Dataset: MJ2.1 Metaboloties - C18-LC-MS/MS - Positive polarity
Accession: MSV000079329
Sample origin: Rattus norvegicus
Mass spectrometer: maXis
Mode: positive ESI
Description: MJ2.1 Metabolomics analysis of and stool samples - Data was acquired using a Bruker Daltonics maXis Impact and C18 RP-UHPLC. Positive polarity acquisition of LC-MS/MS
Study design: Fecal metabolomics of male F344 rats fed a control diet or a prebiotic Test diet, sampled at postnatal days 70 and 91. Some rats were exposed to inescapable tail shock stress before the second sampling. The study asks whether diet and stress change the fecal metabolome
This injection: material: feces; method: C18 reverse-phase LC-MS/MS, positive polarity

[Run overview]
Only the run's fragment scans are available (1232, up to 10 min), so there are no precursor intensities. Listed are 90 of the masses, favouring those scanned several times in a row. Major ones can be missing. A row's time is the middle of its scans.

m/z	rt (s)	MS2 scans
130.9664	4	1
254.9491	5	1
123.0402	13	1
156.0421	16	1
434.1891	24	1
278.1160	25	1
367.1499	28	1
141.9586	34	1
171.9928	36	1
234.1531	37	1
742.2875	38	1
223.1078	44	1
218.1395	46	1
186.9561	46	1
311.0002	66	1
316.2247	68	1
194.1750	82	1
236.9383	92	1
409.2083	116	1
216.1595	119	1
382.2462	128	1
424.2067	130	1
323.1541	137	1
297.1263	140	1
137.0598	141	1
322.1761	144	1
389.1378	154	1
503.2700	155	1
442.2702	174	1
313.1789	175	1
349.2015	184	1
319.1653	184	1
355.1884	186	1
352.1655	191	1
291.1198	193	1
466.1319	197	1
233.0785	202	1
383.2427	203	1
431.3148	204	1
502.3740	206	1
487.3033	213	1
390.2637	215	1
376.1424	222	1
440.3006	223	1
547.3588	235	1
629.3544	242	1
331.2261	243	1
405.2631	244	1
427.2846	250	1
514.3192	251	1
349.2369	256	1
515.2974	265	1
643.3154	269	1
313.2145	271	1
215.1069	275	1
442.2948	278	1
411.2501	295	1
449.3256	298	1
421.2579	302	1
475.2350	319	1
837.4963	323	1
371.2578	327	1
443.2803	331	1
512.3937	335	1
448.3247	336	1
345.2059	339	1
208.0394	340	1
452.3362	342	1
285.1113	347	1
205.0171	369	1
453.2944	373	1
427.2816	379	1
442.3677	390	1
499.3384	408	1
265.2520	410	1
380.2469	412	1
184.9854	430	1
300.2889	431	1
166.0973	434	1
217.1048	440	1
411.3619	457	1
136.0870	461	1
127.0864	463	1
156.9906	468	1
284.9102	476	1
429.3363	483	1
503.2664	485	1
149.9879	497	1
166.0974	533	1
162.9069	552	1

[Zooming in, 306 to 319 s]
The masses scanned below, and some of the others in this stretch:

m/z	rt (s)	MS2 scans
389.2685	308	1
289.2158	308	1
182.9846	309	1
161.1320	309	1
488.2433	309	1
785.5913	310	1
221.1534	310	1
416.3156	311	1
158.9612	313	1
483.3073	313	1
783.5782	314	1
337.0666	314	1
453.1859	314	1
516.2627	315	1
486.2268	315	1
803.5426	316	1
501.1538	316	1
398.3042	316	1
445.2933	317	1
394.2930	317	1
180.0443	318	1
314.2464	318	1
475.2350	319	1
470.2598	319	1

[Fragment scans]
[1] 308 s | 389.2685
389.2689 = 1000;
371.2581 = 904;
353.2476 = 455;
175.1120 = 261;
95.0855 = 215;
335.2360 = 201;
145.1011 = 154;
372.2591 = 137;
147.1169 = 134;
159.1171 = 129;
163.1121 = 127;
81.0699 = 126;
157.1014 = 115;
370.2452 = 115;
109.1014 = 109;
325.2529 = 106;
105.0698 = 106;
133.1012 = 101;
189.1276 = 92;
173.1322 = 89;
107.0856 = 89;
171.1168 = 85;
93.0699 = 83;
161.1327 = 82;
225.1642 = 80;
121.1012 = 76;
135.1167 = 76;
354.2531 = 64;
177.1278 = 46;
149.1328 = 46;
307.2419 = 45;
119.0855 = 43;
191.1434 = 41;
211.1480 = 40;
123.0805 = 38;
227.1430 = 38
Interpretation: Likely formula C24H40O6 ([M+H-2H2O]+, ion C24H37O4+).
Structure candidates, most likely first: 3beta,7alpha,12alpha-Trihydroxychol-5-en-24-oic Acid, CC(CCC(=O)O)C1CCC2C3C(O)C=C4CC(O)CCC4(C)C3CC(O)C12C as [M+H-H2O]+ (11%) | CC(CCC(=O)O)C1CCC2C3C(O)C(O)C4CC(O)CCC4(C)C3CC(O)C12C as [M+H-2H2O]+ (5%) | CC(CCC(=O)O)C1CCC2C3C(=O)C(O)C4CC(O)CCC4(C)C3CCC12C as [M+H-H2O]+ (4%) | something else (80%)

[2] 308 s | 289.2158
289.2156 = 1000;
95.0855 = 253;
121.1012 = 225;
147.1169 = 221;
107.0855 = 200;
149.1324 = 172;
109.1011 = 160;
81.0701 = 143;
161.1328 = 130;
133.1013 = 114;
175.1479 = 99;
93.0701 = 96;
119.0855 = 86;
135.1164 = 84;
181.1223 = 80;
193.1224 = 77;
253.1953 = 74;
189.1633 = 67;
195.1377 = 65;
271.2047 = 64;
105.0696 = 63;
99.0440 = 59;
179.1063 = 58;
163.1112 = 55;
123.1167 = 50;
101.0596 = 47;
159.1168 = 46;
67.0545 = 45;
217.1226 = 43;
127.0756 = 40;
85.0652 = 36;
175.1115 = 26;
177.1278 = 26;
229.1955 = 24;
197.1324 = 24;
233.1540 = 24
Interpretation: Composition C19H29O2+; not identified further.

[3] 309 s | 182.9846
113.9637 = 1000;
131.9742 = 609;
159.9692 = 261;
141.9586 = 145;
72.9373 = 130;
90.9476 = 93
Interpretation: Reads as inorganic or metal-containing ion.

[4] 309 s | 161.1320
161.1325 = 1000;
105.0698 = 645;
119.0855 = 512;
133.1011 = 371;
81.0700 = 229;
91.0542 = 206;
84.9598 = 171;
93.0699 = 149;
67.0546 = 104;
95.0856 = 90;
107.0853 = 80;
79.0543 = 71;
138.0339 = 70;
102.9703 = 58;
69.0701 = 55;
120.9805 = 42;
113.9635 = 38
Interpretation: Composition C12H17+; not identified further.

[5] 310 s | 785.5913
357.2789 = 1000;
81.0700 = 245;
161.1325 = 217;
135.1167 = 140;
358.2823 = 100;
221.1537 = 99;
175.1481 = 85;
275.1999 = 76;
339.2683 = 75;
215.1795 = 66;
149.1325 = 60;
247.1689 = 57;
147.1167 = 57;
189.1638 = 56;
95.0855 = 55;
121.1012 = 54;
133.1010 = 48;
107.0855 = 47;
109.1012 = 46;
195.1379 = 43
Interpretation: Composition C48H81O8+; not identified further.

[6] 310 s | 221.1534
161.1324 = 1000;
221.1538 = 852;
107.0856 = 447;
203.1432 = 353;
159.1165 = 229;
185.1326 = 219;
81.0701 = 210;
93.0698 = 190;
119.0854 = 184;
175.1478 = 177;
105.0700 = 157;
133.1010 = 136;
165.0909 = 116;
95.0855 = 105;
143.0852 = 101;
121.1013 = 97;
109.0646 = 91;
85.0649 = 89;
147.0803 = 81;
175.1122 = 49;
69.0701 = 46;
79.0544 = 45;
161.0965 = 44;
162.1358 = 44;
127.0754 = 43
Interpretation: Composition C14H21O2+; not identified further.

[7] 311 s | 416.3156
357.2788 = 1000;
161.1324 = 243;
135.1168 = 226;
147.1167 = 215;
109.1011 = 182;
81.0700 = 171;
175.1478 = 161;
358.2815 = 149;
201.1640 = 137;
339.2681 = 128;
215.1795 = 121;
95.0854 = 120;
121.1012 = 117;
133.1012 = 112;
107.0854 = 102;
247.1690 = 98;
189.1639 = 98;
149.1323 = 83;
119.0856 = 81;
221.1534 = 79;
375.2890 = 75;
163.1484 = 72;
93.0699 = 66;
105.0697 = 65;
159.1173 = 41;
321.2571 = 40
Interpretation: Composition C26H42NO3+; not identified further.

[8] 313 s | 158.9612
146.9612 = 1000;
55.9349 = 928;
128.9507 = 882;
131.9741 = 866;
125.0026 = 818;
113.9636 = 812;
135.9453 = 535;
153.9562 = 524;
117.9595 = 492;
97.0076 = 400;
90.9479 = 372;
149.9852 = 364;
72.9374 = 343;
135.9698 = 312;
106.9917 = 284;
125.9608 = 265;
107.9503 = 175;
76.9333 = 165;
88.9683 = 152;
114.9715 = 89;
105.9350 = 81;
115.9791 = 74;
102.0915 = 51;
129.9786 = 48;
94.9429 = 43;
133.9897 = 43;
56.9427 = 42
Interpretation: Reads as inorganic or metal-containing ion.

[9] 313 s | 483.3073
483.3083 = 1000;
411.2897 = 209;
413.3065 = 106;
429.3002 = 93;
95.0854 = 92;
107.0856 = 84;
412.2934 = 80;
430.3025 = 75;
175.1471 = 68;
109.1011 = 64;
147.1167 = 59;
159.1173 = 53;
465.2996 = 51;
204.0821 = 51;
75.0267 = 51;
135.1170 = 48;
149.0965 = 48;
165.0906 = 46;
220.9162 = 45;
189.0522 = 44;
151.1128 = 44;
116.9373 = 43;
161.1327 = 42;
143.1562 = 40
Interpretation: Composition C28H44NaO5+; not identified further. Another ion of the same compound would help confirm this.

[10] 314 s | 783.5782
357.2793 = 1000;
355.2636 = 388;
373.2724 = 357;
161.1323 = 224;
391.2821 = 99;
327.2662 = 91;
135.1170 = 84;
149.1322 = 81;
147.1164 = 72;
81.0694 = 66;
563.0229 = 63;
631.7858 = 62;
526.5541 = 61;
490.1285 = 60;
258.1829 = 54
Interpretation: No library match. No confident formula. Low-mass fragments fit 161.1323 C12H17+, 149.1322 C11H17+, 147.1164 C11H15+, 135.1170 C10H15+, 81.0694 C6H9+.

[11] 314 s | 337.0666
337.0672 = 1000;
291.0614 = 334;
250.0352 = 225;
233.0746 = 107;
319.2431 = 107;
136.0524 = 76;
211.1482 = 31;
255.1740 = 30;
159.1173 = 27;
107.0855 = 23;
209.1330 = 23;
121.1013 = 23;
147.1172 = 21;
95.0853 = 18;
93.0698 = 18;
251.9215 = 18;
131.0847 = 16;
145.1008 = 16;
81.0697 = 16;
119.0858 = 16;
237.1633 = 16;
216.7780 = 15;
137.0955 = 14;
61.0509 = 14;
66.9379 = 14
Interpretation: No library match. Candidate ion formulas, none certain: C15H17N2O3S2+ 0.59. The first would be C15H16N2O3S2 as [M+H]+. Neutral losses: CH2O2 to 291.0614. Low-mass fragments fit 121.1013 C9H13+, 107.0855 C8H11+, 95.0853 C7H11+, 93.0698 C7H9+.

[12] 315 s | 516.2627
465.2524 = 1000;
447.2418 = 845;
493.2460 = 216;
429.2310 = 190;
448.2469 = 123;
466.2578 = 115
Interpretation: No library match. Candidate ion formulas, none certain: C25H42NO8S+ 0.47.

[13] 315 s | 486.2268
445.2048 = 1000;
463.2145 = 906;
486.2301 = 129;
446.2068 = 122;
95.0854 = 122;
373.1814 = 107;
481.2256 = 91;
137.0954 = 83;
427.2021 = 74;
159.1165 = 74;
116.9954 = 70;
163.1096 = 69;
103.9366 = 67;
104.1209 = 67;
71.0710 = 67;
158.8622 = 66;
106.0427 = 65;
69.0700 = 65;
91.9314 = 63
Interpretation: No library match. No confident formula. Low-mass fragments fit 159.1165 C12H15+, 95.0854 C7H11+, 69.0700 C5H9+.

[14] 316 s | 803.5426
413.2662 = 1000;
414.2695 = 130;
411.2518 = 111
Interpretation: Composition C48H76NaO8+; not identified further.

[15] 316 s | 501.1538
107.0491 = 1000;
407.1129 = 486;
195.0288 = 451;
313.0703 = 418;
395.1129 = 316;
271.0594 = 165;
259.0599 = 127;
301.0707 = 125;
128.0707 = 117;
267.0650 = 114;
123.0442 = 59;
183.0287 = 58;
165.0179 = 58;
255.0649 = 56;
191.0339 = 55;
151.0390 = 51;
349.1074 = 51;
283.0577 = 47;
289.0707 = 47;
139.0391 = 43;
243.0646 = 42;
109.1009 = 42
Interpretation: Assigned product ions: 407.1129 C23H19O7+, 195.0288 C9H7O5+, 107.0491 C7H7O+. Likely formula C29H24O8 ([M+H]+, ion C29H25O8+).
Structure candidates for C29H24O8 [M+H]+, most likely first: gericudranin D, O=C1c2c(O)c(Cc3ccc(O)cc3)c(O)c(Cc3ccc(O)cc3)c2OC(c2ccc(O)cc2)C1O (13%) | something else (87%)

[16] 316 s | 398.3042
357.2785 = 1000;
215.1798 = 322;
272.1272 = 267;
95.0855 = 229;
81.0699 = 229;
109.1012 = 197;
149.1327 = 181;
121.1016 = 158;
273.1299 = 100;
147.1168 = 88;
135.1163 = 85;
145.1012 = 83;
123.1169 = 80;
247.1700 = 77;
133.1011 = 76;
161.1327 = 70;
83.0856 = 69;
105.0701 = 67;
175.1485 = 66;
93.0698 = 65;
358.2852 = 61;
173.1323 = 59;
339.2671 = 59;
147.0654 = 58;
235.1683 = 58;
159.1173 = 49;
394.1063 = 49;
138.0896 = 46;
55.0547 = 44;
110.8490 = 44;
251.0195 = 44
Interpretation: Best ion formula, uncertain: C26H40NO2+.
Structure candidates for C26H43NO4 [M+H-2H2O]+, most likely first: CC(=O)NC1CC2CC(O)CCC2(C)C2CCC3(C)C(C(C)CCC(=O)O)CCC3C12 (10%) | CC(=O)NC1CCC2(C)C(C1)CC(O)C1C2CCC2(C)C(C(C)CCC(=O)O)CCC12 (in silico) (7%) | something else (83%)

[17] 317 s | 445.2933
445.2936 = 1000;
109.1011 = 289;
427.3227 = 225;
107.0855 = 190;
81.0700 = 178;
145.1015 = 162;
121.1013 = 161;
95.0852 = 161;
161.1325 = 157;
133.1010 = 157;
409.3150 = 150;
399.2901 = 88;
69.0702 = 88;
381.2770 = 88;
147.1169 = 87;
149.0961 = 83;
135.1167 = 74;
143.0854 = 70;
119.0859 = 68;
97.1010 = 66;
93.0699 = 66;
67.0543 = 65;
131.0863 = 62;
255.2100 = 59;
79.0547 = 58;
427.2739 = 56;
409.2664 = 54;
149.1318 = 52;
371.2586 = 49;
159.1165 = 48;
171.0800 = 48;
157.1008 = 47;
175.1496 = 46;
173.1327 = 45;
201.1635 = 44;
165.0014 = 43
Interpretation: Composition C27H41O5+; not identified further.

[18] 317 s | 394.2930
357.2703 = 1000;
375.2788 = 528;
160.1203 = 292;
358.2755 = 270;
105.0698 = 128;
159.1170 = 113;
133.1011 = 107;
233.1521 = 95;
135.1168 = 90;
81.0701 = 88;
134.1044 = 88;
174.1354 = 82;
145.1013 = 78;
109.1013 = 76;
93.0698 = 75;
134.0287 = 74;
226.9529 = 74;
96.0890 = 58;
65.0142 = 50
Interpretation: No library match. No confident formula. Low-mass fragments fit 159.1170 C12H15+, 135.1168 C10H15+, 133.1011 C10H13+, 105.0698 C8H9+, 81.0701 C6H9+.

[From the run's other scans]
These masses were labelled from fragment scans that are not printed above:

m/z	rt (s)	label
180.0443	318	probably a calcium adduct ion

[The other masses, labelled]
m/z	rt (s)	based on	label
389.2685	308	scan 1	probably C24H40O6 [M+H-2H2O]+
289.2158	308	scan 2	C19H29O2+
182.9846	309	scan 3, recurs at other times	probably an inorganic or metal-containing ion (perhaps background, or a peak's tail)
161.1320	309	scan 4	C12H17+
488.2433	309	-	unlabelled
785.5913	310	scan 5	C48H81O8+
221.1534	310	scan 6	C14H21O2+
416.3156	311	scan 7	C26H42NO3+
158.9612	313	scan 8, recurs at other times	probably an inorganic or metal-containing ion (perhaps background, or a peak's tail)
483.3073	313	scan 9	probably C28H44NaO5+
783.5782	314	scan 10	unlabelled
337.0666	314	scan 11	unlabelled
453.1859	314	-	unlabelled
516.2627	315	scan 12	unlabelled
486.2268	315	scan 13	unlabelled
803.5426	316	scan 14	C48H76NaO8+
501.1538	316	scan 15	probably C29H24O8 [M+H]+
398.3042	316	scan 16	tentatively C26H40NO2+
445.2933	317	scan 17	C27H41O5+
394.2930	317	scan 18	unlabelled
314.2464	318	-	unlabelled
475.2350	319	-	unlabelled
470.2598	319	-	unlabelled